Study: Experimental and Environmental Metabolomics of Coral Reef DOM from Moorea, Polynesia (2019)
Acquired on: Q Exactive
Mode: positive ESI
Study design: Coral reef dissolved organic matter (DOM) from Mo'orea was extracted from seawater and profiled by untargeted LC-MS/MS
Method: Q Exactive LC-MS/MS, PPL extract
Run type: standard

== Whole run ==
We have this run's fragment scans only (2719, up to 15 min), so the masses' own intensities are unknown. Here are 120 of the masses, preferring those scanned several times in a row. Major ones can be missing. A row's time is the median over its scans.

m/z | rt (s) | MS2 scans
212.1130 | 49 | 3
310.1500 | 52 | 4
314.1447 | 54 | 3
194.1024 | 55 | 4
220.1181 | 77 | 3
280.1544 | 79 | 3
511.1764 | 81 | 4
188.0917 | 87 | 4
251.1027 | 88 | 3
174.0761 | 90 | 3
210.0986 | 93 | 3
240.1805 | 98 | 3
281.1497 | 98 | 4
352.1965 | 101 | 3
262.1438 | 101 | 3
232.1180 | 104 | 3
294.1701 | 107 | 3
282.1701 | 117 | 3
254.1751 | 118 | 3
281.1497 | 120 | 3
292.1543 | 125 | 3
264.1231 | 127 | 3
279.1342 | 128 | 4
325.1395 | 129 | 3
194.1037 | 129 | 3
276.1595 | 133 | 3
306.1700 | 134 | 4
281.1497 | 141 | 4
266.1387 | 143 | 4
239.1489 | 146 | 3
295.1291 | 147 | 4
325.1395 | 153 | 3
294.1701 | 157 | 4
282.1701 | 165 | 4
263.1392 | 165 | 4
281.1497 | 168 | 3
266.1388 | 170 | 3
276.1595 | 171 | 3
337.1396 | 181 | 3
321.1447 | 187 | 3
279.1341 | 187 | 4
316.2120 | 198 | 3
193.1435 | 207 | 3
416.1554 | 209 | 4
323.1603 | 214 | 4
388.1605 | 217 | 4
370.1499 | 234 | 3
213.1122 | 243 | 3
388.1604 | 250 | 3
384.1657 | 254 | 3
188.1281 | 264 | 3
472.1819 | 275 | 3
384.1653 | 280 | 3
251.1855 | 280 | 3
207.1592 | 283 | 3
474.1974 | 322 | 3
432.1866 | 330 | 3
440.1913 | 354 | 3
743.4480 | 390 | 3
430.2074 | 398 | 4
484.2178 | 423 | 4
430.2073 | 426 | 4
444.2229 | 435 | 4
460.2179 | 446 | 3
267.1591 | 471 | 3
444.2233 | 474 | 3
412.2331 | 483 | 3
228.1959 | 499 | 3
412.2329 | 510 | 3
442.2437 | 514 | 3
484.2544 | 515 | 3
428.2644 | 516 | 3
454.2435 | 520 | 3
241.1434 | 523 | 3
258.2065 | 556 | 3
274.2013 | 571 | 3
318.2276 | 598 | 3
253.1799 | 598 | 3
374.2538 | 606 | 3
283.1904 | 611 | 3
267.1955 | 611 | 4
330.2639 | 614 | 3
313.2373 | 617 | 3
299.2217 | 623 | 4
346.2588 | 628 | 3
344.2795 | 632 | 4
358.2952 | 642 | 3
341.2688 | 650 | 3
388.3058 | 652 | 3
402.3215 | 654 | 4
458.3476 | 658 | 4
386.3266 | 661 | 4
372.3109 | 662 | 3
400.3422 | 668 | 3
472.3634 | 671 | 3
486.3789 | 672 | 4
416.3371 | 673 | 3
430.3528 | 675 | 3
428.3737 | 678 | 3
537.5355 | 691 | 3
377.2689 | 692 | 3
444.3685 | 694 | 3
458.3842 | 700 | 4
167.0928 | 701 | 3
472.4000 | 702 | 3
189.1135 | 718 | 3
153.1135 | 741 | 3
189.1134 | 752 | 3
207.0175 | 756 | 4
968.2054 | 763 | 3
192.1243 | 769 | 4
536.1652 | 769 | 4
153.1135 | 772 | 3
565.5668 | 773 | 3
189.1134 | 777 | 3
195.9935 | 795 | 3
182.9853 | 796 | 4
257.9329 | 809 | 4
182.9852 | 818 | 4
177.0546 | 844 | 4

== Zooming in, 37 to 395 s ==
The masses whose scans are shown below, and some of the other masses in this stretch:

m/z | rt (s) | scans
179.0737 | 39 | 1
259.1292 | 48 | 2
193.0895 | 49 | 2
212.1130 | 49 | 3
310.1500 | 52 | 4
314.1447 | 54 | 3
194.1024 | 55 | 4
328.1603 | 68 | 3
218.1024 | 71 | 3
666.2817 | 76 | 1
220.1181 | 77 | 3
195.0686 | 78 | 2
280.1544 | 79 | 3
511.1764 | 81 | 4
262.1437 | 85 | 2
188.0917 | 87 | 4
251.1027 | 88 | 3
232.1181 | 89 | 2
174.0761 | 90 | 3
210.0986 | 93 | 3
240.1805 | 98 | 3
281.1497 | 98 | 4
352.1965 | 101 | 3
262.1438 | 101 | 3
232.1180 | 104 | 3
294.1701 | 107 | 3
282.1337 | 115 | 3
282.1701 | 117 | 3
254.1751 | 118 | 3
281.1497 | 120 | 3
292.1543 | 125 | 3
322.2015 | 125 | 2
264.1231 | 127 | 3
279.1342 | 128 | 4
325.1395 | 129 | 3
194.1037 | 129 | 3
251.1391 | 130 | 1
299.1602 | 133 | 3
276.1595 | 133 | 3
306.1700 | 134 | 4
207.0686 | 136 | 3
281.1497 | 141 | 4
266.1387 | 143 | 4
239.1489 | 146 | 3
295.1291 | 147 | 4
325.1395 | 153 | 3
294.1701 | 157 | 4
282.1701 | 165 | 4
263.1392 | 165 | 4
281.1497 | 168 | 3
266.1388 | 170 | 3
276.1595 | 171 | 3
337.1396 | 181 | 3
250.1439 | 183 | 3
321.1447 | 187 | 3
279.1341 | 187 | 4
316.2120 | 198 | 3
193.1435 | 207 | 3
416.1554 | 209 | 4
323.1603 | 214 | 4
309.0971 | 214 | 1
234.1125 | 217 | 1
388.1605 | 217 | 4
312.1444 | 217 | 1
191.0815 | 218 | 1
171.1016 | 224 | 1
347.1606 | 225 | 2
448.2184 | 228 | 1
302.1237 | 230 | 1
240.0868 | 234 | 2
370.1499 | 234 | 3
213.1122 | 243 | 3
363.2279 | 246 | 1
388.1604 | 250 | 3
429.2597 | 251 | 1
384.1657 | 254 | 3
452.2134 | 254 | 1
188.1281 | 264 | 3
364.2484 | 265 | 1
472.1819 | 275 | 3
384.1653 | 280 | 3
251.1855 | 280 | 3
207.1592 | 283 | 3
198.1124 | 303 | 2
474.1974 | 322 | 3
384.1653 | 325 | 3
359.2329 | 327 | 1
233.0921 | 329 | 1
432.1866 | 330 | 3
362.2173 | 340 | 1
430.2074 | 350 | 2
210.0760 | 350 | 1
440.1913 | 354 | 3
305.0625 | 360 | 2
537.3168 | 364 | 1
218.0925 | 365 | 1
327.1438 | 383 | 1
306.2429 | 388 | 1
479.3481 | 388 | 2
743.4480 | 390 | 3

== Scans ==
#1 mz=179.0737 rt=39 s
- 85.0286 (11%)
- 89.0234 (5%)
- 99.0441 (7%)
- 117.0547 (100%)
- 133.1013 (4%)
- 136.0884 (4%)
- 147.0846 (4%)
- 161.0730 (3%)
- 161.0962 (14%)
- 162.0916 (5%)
Composition C7H15O3S+; not identified further. Estimated probability 0.96.
Annotated peaks: 117.0547 C5H9O3+ (loss of C2H6S) | 99.0441 C5H7O2+ | 89.0234 C3H5O3+ (loss of C4H10S) | 85.0286 C4H5O2+

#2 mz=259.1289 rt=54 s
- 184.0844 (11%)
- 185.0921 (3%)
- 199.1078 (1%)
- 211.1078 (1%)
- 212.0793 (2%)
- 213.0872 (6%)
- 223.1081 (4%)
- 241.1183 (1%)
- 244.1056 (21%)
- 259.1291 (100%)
Likely formula C11H18N2O5 ([M+H]+, ion C11H19N2O5+). Estimated probability 1.00.
Ranked candidates for C11H18N2O5 [M+H]+: aplysiapalythine C, CN=C1CC(O)(CO)CC(NCC(=O)O)=C1OC (29%) | COC1=C(NC=C(O)CO)CC(O)(CO)CC1=N (in silico) (6%) | something else (65%)
Annotated peaks: 259.1291 precursor | 244.1056 C10H16N2O5+• | 241.1183 C11H17N2O4+ (loss of H2O) | 223.1081 C11H15N2O3+ (loss of 2 H2O) | 213.0872 C9H13N2O4+ (loss of C2H6O) | 212.0793 C9H12N2O4+• | 211.1078 C10H15N2O3+ (loss of CH4O2) | 199.1078 C9H15N2O3+ (loss of C2H4O2) | 185.0921 C8H13N2O3+ (loss of C3H6O2) | 184.0844 C8H12N2O3+•

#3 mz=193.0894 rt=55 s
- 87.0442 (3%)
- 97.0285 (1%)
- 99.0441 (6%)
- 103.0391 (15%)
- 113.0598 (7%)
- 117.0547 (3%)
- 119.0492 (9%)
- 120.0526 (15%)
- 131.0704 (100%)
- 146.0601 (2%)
Ion formula probably C8H17O3S+. Estimated probability 0.84.
Annotated peaks: 131.0704 C6H11O3+ (loss of C2H6S) | 113.0598 C6H9O2+ | 103.0391 C4H7O3+ (loss of C4H10S) | 99.0441 C5H7O2+

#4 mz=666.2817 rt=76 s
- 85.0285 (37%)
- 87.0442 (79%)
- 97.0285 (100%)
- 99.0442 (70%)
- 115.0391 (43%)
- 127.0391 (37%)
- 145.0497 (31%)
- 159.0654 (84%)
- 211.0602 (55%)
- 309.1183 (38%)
Likely formula C25H44O19 ([M+NH4]+, ion C25H48NO19+). Estimated probability 0.98. Likely class: Organooxygen compounds.
Annotated peaks: 309.1183 C12H21O9+ | 211.0602 C10H11O5+ | 159.0654 C7H11O4+ | 145.0497 C6H9O4+ | 127.0391 C6H7O3+ | 115.0391 C5H7O3+ | 99.0442 C5H7O2+ | 97.0285 C5H5O2+ | 87.0442 C4H7O2+ | 85.0285 C4H5O2+

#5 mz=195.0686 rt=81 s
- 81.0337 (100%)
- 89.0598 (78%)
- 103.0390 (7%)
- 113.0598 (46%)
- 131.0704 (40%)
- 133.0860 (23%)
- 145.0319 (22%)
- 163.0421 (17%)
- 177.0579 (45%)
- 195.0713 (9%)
Likely formula C7H14O4S ([M+H]+, ion C7H15O4S+). Estimated probability 0.90.
Annotated peaks: 177.0579 C7H13O3S+ (loss of H2O) | 163.0421 C6H11O3S+ (loss of CH4O) | 145.0319 C6H9O2S+ | 133.0860 C6H13O3+ (loss of CH2OS) | 131.0704 C6H11O3+ (loss of CH4OS) | 113.0598 C6H9O2+ | 103.0390 C4H7O3+ (loss of C3H8OS) | 89.0598 C4H9O2+ | 81.0337 C5H5O+

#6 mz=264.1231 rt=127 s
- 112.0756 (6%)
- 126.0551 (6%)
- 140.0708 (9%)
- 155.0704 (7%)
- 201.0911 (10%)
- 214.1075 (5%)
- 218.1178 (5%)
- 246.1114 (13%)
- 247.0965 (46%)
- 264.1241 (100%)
Composition C14H18NO4+; not identified further. Estimated probability 1.00.
Annotated peaks: 264.1241 precursor | 247.0965 C14H15O4+ (loss of NH3) | 218.1178 C13H16NO2+ (loss of CH2O2) | 214.1075 C10H16NO4+ (loss of C4H2) | 201.0911 C13H13O2+ (loss of CH5NO2) | 155.0704 C8H11O3+ | 140.0708 C7H10NO2+ | 126.0551 C6H8NO2+ | 112.0756 C6H10NO+

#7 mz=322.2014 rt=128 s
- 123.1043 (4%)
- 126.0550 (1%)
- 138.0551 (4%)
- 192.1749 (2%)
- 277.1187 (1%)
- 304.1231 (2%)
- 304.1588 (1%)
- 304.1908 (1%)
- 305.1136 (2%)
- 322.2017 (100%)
Composition C18H28NO4+; not identified further. Estimated probability 0.91.
Annotated peaks: 322.2017 precursor | 304.1908 C18H26NO3+ (loss of H2O) | 192.1749 C13H22N+ | 138.0551 C7H8NO2+ | 126.0550 C6H8NO2+

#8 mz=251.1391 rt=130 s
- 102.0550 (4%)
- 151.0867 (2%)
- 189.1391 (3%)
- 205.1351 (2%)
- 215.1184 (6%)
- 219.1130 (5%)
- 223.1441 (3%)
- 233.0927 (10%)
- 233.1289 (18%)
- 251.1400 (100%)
Composition C13H19N2O3+; not identified further. Estimated probability 0.95.
Annotated peaks: 251.1400 precursor | 233.1289 C13H17N2O2+ (loss of H2O) | 223.1441 C12H19N2O2+ (loss of CO) | 219.1130 C12H15N2O2+ (loss of CH4O) | 215.1184 C13H15N2O+ (loss of 2 H2O) | 189.1391 C12H17N2+ (loss of CH2O3) | 151.0867 C8H11N2O+ | 102.0550 C4H8NO2+

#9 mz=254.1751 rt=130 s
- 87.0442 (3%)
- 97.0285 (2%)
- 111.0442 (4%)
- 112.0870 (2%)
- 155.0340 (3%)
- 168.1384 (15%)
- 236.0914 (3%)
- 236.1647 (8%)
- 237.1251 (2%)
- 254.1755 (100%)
Ion formula probably C14H24NO3+. Estimated probability 0.89.
Annotated peaks: 254.1755 precursor | 236.1647 C14H22NO2+ (loss of H2O) | 168.1384 C10H18NO+ (loss of C4H6O2) | 111.0442 C6H7O2+ | 97.0285 C5H5O2+ | 87.0442 C4H7O2+

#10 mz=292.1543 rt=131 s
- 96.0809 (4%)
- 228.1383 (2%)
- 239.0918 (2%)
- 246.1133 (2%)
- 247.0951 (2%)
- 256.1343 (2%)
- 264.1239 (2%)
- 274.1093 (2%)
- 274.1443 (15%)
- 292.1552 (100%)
Likely formula C16H21NO4 ([M+H]+, ion C16H22NO4+). Estimated probability 0.86.
Annotated peaks: 292.1552 precursor | 274.1443 C16H20NO3+ (loss of H2O) | 264.1239 C14H18NO4+ (loss of C2H4) | 256.1343 C16H18NO2+ (loss of 2 H2O) | 246.1133 C14H16NO3+ (loss of C2H6O) | 228.1383 C15H18NO+ (loss of CH2O2 + H2O) | 96.0809 C6H10N+

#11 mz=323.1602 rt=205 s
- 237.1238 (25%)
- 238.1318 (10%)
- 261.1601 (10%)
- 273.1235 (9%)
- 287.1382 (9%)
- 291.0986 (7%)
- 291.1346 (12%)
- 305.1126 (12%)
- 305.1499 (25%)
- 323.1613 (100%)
Composition C16H23N2O5+; not identified further. Estimated probability 0.97.
Annotated peaks: 323.1613 precursor | 305.1499 C16H21N2O4+ (loss of H2O) | 291.1346 C15H19N2O4+ (loss of CH4O) | 273.1235 C15H17N2O3+ | 261.1601 C15H21N2O2+ (loss of CH2O3) | 238.1318 C12H18N2O3+• | 237.1238 C12H17N2O3+ (loss of C4H6O2)

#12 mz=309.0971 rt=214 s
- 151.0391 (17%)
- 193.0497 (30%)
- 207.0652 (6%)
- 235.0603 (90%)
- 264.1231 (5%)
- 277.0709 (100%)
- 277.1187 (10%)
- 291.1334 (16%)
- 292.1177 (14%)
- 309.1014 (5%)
Likely formula C15H16O7 ([M+H]+, ion C15H17O7+). Estimated probability 0.98.
Annotated peaks: 277.0709 C14H13O6+ (loss of CH4O) | 235.0603 C12H11O5+ (loss of C3H6O2) | 207.0652 C11H11O4+ | 193.0497 C10H9O4+ | 151.0391 C8H7O3+

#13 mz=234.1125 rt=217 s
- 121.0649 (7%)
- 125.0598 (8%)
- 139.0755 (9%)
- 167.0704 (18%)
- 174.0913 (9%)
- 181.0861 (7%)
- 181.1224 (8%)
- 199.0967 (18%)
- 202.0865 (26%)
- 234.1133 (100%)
Composition C13H16NO3+; not identified further. Estimated probability 0.99.
Annotated peaks: 234.1133 precursor | 202.0865 C12H12NO2+ (loss of CH4O) | 181.0861 C10H13O3+ (loss of C3H3N) | 174.0913 C11H12NO+ (loss of C2H4O2) | 167.0704 C9H11O3+ (loss of C4H5N) | 139.0755 C8H11O2+ (loss of C5H5NO) | 125.0598 C7H9O2+ | 121.0649 C8H9O+

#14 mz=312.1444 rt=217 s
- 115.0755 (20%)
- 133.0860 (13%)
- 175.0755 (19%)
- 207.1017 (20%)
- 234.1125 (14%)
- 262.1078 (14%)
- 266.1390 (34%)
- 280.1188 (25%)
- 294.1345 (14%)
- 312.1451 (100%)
Likely formula C15H21NO6 ([M+H]+, ion C15H22NO6+). Estimated probability 0.86.
Ranked candidates for C15H21NO6 [M+H]+: Domoic acid, CC(=CC=CC(C)C(=O)O)C1CNC(C(=O)O)C1CC(=O)O (21%) | something else (79%)
Annotated peaks: 312.1451 precursor | 294.1345 C15H20NO5+ (loss of H2O) | 280.1188 C14H18NO5+ (loss of CH4O) | 266.1390 C14H20NO4+ (loss of CH2O2) | 262.1078 C14H16NO4+ | 234.1125 C13H16NO3+ (loss of C2H6O3) | 207.1017 C12H15O3+ | 175.0755 C11H11O2+ | 133.0860 C6H13O3+ | 115.0755 C6H11O2+

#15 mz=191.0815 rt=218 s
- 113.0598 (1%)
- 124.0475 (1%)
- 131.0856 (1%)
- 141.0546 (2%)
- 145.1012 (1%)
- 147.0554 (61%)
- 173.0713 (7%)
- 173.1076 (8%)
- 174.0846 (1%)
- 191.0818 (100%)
Likely formula C10H10N2O2 ([M+H]+, ion C10H11N2O2+). Estimated probability 0.88.
Ranked candidates for C10H10N2O2 [M+H]+: 3-(2-Hydroxyethyl)quinazolin-4(3H)-one, O=c1c2ccccc2ncn1CCO (10%) | 2-[(1S)-1-hydroxyethyl]-1H-quinazolin-4-one, CC(O)c1nc(O)c2ccccc2n1 (5%) | something else (85%)
Annotated peaks: 191.0818 precursor | 173.0713 C10H9N2O+ (loss of H2O) | 147.0554 C8H7N2O+ (loss of C2H4O)

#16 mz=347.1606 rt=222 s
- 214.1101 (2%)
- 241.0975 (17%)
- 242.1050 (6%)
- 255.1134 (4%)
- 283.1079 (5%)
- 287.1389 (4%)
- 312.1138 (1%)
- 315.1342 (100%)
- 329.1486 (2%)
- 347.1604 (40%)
Composition C18H23N2O5+; not identified further. Estimated probability 1.00.
Annotated peaks: 347.1604 precursor | 315.1342 C17H19N2O4+ (loss of CH4O) | 287.1389 C16H19N2O3+ (loss of C2H4O2) | 283.1079 C16H15N2O3+ | 241.0975 C14H13N2O2+

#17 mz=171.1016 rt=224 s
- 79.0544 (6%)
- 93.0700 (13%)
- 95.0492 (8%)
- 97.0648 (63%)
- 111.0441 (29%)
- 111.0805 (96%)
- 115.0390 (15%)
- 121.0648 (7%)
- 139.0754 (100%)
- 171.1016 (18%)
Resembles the [M+H]+ spectrum of Methyl jasmonate (CCC=CCC1C(=O)CCC1CC(=O)OC, m/z 225.1485); the precursor differs by -C4H6. So [M+H]+ of C9H14O3. Treat the relationship as a lead only.
Annotated peaks: 171.1016 precursor | 139.0754 C8H11O2+ (loss of CH4O) | 121.0648 C8H9O+ | 115.0390 C5H7O3+ (loss of C4H8) | 111.0805 C7H11O+ (loss of C2H4O2) | 111.0441 C6H7O2+ (loss of C3H8O) | 97.0648 C6H9O+ (loss of C3H6O2) | 95.0492 C6H7O+ (loss of C3H8O2) | 93.0700 C7H9+ (loss of C2H6O3) | 79.0544 C6H7+ (loss of C3H8O3)

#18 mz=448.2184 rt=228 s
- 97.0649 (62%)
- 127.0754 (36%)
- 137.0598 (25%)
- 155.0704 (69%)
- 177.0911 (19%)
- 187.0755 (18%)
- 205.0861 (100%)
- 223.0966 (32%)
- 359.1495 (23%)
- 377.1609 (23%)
Likely formula C20H30O10 ([M+NH4]+, ion C20H34NO10+). Estimated probability 0.97.
Annotated peaks: 359.1495 C20H23O6+ | 223.0966 C12H15O4+ | 205.0861 C12H13O3+ | 187.0755 C12H11O2+ | 177.0911 C11H13O2+ | 155.0704 C8H11O3+ | 137.0598 C8H9O2+ | 127.0754 C7H11O2+ | 97.0649 C6H9O+

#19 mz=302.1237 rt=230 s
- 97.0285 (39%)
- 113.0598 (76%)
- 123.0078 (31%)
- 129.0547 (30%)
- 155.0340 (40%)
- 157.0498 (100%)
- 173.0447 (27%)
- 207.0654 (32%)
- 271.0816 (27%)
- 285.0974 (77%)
Likely formula C13H16O7 ([M+NH4]+, ion C13H20NO7+). Estimated probability 0.99.
Annotated peaks: 285.0974 C13H17O7+ (loss of NH3) | 271.0816 C12H15O7+ (loss of CH5N) | 207.0654 C11H11O4+ | 173.0447 C7H9O5+ | 157.0498 C7H9O4+ | 155.0340 C7H7O4+ | 129.0547 C6H9O3+ | 113.0598 C6H9O2+ | 97.0285 C5H5O2+

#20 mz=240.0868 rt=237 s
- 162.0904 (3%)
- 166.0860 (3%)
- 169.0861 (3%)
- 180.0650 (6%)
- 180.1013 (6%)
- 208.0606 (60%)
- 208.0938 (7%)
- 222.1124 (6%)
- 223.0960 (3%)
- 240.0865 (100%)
Composition C11H14NO5+; not identified further. Estimated probability 1.00.
Annotated peaks: 240.0865 precursor | 208.0606 C10H10NO4+ (loss of CH4O) | 180.0650 C9H10NO3+ (loss of C2H4O2) | 169.0861 C9H13O3+ (loss of C2HNO2) | 166.0860 C9H12NO2+ (loss of C2H2O3)

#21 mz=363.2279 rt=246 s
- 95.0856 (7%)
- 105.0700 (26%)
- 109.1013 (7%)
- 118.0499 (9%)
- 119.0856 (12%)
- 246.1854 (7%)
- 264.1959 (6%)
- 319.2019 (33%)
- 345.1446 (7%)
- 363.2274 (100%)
Composition C20H31N2O4+; not identified further. Estimated probability 0.92.
Annotated peaks: 363.2274 precursor | 319.2019 C18H27N2O3+ (loss of C2H4O) | 264.1959 C16H26NO2+ (loss of C4H5NO2) | 246.1854 C16H24NO+ | 119.0856 C9H11+ | 118.0499 C4H8NO3+ | 109.1013 C8H13+ | 105.0700 C8H9+ | 95.0856 C7H11+

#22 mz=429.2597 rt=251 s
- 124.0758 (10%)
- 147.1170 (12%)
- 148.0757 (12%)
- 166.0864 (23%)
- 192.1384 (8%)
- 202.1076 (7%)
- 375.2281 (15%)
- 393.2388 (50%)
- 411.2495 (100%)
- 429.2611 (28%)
Likely formula C21H36N2O7 ([M+H]+, ion C21H37N2O7+). Estimated probability 0.98.
Annotated peaks: 429.2611 precursor | 411.2495 C21H35N2O6+ (loss of H2O) | 393.2388 C21H33N2O5+ (loss of 2 H2O) | 375.2281 C21H31N2O4+ (loss of 3 H2O) | 202.1076 C9H16NO4+ | 192.1384 C12H18NO+ | 166.0864 C9H12NO2+ | 148.0757 C9H10NO+ | 147.1170 C11H15+ | 124.0758 C7H10NO+

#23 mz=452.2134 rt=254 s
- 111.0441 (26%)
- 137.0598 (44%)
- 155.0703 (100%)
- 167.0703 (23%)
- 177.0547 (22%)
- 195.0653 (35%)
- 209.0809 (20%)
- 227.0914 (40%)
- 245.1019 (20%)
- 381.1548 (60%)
Likely formula C19H30O11 ([M+NH4]+, ion C19H34NO11+). Estimated probability 1.00.
Annotated peaks: 381.1548 C19H25O8+ | 245.1019 C11H17O6+ | 227.0914 C11H15O5+ | 209.0809 C11H13O4+ | 195.0653 C10H11O4+ | 177.0547 C10H9O3+ | 167.0703 C9H11O3+ | 155.0703 C8H11O3+ | 137.0598 C8H9O2+ | 111.0441 C6H7O2+

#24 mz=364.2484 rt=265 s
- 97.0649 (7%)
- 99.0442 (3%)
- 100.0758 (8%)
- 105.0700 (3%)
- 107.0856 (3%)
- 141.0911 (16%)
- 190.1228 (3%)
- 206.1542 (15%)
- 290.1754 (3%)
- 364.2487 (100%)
Likely formula C21H33NO4 ([M+H]+, ion C21H34NO4+). Estimated probability 0.76.
Annotated peaks: 364.2487 precursor | 290.1754 C17H24NO3+ (loss of C4H10O) | 206.1542 C13H20NO+ | 190.1228 C12H16NO+ | 141.0911 C8H13O2+ | 107.0856 C8H11+ | 105.0700 C8H9+ | 100.0758 C5H10NO+ | 99.0442 C5H7O2+ | 97.0649 C6H9O+

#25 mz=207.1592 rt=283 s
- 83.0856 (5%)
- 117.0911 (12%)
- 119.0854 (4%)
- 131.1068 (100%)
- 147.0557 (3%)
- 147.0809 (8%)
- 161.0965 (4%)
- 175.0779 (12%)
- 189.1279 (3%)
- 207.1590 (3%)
Likely formula C10H22O4 ([M+H]+, ion C10H23O4+). Estimated probability 0.99. Likely class: Organooxygen compounds.
Annotated peaks: 207.1590 precursor | 131.1068 C7H15O2+ (loss of C3H8O2) | 117.0911 C6H13O2+ (loss of C4H10O2) | 83.0856 C6H11+

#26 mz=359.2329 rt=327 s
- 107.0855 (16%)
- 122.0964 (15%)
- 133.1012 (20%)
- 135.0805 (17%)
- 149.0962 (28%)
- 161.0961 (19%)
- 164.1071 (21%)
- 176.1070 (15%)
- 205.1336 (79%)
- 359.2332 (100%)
Composition C21H31N2O3+; not identified further. Estimated probability 0.93.
Annotated peaks: 359.2332 precursor | 205.1336 C12H17N2O+ | 176.1070 C11H14NO+ | 164.1071 C10H14NO+ | 161.0961 C11H13O+ | 149.0962 C10H13O+ | 135.0805 C9H11O+ | 133.1012 C10H13+ | 122.0964 C8H12N+ | 107.0855 C8H11+

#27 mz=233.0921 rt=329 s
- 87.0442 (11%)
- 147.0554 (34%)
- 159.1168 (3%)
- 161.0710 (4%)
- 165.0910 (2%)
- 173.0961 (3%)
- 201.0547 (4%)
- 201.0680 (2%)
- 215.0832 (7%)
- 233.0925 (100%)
Likely formula C12H12N2O3 ([M+H]+, ion C12H13N2O3+). Estimated probability 0.94.
Annotated peaks: 233.0925 precursor | 165.0910 C10H13O2+ (loss of C2N2O) | 161.0710 C9H9N2O+ (loss of C3H4O2) | 147.0554 C8H7N2O+ (loss of C4H6O2) | 87.0442 C4H7O2+

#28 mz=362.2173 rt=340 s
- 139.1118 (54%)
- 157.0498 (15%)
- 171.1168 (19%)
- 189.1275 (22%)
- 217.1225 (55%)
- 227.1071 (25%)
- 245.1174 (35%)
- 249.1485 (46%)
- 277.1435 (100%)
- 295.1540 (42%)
Likely formula C17H28O7 ([M+NH4]+, ion C17H32NO7+). Estimated probability 0.99.
Annotated peaks: 295.1540 C16H23O5+ | 277.1435 C16H21O4+ | 249.1485 C15H21O3+ | 245.1174 C15H17O3+ | 217.1225 C14H17O2+ | 189.1275 C13H17O+ | 171.1168 C13H15+ | 157.0498 C7H9O4+ | 139.1118 C9H15O+

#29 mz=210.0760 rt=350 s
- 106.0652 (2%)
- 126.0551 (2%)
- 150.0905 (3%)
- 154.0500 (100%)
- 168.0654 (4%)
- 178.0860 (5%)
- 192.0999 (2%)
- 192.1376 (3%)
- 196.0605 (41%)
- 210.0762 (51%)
Composition C10H12NO4+; not identified further. Estimated probability 1.00.
Annotated peaks: 210.0762 precursor | 196.0605 C9H10NO4+ (loss of CH2) | 168.0654 C8H10NO3+ (loss of C2H2O) | 154.0500 C7H8NO3+ (loss of C3H4O)

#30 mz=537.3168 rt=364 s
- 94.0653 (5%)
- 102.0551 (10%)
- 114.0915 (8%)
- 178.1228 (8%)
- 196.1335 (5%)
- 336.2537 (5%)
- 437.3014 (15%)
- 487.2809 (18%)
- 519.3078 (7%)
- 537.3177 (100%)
Composition C28H45N2O8+; not identified further. Estimated probability 0.98.
Annotated peaks: 537.3177 precursor | 519.3078 C28H43N2O7+ (loss of H2O) | 487.2809 C27H39N2O6+ | 437.3014 C24H41N2O5+ | 336.2537 C20H34NO3+ | 196.1335 C11H18NO2+ | 178.1228 C11H16NO+ | 114.0915 C6H12NO+ | 102.0551 C4H8NO2+ | 94.0653 C6H8N+

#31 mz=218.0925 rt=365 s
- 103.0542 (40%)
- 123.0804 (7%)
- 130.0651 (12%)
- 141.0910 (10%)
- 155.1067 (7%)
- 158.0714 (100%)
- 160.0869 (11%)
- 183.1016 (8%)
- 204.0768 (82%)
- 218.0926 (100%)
Likely formula C11H11N3O2 ([M+H]+, ion C11H12N3O2+). Estimated probability 0.96. Likely class: Diazanaphthalenes.
Ranked candidates for C11H11N3O2 [M+H]+: COC(=O)c1nnc2cc(C)c(C)cc2n1 (in silico) (14%) | something else (86%)
Annotated peaks: 218.0926 precursor | 204.0768 C10H10N3O2+ (loss of CH2) | 160.0869 C9H10N3+ (loss of C2H2O2) | 158.0714 C9H8N3+ (loss of C2H4O2) | 130.0651 C9H8N+ (loss of C2H4N2O2) | 123.0804 C8H11O+ (loss of C3HN3O) | 103.0542 C8H7+

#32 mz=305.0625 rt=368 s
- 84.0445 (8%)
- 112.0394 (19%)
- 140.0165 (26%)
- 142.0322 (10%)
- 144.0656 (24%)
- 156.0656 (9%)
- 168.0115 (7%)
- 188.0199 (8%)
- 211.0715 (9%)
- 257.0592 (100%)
Composition C11H17N2O4S2+; not identified further. Estimated probability 0.91.
Annotated peaks: 257.0592 C10H13N2O4S+ (loss of CH4S) | 211.0715 C9H11N2O4+ (loss of C2H6S2) | 188.0199 C7H10NOS2+ | 168.0115 C7H6NO2S+ | 156.0656 C7H10NO3+ | 144.0656 C6H10NO3+ | 142.0322 C6H8NOS+ | 140.0165 C6H6NOS+ | 112.0394 C5H6NO2+ | 84.0445 C4H6NO+

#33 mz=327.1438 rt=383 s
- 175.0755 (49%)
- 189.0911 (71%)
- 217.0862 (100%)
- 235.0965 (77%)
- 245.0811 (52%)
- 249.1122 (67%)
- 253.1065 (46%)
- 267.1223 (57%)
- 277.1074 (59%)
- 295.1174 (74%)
Likely formula C16H22O7 ([M+H]+, ion C16H23O7+). Estimated probability 0.91.
Annotated peaks: 295.1174 C15H19O6+ (loss of CH4O) | 277.1074 C15H17O5+ | 267.1223 C14H19O5+ (loss of C2H4O2) | 253.1065 C13H17O5+ (loss of C3H6O2) | 249.1122 C14H17O4+ (loss of C2H6O3) | 245.0811 C14H13O4+ | 235.0965 C13H15O4+ (loss of C3H8O3) | 217.0862 C13H13O3+ | 189.0911 C12H13O2+ | 175.0755 C11H11O2+

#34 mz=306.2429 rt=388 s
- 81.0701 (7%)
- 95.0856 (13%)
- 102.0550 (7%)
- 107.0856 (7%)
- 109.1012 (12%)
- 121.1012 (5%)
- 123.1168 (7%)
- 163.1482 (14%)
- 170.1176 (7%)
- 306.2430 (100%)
Composition C19H32NO2+; not identified further. Estimated probability 0.99.
Annotated peaks: 306.2430 precursor | 170.1176 C9H16NO2+ | 163.1482 C12H19+ | 123.1168 C9H15+ | 121.1012 C9H13+ | 109.1012 C8H13+ | 107.0856 C8H11+ | 102.0550 C4H8NO2+ | 95.0856 C7H11+ | 81.0701 C6H9+

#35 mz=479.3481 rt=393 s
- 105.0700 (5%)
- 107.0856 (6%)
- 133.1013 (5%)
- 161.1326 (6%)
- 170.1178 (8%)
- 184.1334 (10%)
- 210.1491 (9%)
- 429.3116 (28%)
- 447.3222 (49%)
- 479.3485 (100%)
Likely formula C27H46N2O5 ([M+H]+, ion C27H47N2O5+). Estimated probability 0.97.
Annotated peaks: 479.3485 precursor | 447.3222 C26H43N2O4+ (loss of CH4O) | 429.3116 C26H41N2O3+ | 210.1491 C12H20NO2+ | 184.1334 C10H18NO2+ | 170.1178 C9H16NO2+ | 161.1326 C12H17+ | 133.1013 C10H13+ | 107.0856 C8H11+ | 105.0700 C8H9+

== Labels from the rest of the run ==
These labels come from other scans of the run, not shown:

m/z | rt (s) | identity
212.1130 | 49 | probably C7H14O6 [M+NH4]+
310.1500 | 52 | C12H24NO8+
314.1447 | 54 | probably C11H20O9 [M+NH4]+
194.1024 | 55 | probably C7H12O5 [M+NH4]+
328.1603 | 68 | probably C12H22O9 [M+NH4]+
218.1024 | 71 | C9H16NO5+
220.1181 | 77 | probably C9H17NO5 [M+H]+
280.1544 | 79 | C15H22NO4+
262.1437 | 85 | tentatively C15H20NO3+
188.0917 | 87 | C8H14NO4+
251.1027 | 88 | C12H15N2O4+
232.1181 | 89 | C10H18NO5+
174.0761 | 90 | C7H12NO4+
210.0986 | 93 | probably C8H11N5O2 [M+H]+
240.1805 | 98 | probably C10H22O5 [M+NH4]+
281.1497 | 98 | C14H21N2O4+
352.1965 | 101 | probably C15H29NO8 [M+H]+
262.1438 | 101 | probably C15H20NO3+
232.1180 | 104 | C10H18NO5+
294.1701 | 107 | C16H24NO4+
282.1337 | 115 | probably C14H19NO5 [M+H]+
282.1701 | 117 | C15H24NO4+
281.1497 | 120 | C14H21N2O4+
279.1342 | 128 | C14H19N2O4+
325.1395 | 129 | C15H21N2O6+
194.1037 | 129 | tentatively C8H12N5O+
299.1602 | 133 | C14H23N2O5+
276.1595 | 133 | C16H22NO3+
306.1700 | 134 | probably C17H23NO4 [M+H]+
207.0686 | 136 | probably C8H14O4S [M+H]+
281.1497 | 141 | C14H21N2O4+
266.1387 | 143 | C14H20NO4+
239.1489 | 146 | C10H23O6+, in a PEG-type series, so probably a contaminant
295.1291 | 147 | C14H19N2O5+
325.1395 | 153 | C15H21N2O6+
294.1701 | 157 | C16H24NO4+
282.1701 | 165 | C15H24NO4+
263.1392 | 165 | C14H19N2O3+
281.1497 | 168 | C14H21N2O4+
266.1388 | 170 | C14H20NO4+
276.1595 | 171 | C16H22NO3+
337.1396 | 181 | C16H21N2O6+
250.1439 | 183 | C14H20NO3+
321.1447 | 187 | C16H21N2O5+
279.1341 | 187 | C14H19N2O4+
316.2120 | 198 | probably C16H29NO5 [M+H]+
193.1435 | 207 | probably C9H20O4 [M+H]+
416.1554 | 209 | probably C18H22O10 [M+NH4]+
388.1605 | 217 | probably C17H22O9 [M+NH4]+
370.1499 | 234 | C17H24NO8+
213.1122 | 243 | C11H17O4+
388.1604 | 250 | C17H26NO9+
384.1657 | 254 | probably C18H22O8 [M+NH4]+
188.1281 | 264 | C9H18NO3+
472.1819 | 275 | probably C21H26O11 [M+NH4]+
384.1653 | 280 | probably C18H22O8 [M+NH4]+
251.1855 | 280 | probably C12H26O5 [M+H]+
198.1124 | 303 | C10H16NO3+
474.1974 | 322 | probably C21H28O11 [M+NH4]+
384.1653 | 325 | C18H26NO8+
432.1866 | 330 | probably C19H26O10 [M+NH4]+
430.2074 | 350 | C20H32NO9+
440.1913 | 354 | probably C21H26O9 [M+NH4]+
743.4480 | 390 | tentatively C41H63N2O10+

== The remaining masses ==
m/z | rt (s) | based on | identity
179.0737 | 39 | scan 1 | C7H15O3S+
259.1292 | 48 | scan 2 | probably C11H18N2O5 [M+H]+
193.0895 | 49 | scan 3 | tentatively C8H17O3S+
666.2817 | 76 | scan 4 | probably C25H44O19 [M+NH4]+
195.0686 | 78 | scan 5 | probably C7H14O4S [M+H]+
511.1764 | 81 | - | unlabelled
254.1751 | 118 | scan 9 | tentatively C14H24NO3+
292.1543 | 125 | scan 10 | probably C16H21NO4 [M+H]+
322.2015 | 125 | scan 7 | C18H28NO4+
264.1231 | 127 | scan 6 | C14H18NO4+
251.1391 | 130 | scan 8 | C13H19N2O3+
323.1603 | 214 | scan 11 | C16H23N2O5+
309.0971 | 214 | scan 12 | probably C15H16O7 [M+H]+
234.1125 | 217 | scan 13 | C13H16NO3+
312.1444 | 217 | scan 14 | probably C15H21NO6 [M+H]+
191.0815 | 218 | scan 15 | probably C10H10N2O2 [M+H]+
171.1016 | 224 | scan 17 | probably C9H14O3 [M+H]+
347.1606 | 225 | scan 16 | C18H23N2O5+
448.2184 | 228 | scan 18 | probably C20H30O10 [M+NH4]+
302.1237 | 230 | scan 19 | probably C13H16O7 [M+NH4]+
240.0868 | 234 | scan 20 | C11H14NO5+
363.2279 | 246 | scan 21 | C20H31N2O4+
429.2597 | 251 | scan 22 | probably C21H36N2O7 [M+H]+
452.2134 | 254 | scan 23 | probably C19H30O11 [M+NH4]+
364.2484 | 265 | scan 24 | probably C21H33NO4 [M+H]+
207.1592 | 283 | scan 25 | probably C10H22O4 [M+H]+
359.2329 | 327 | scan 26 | C21H31N2O3+
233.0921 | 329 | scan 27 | probably C12H12N2O3 [M+H]+
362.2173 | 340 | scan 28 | probably C17H28O7 [M+NH4]+
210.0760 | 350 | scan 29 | C10H12NO4+
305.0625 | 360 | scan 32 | C11H17N2O4S2+
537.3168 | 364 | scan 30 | C28H45N2O8+
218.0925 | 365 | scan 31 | probably C11H11N3O2 [M+H]+
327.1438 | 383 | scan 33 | probably C16H22O7 [M+H]+
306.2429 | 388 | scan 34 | C19H32NO2+
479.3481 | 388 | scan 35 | probably C27H46N2O5 [M+H]+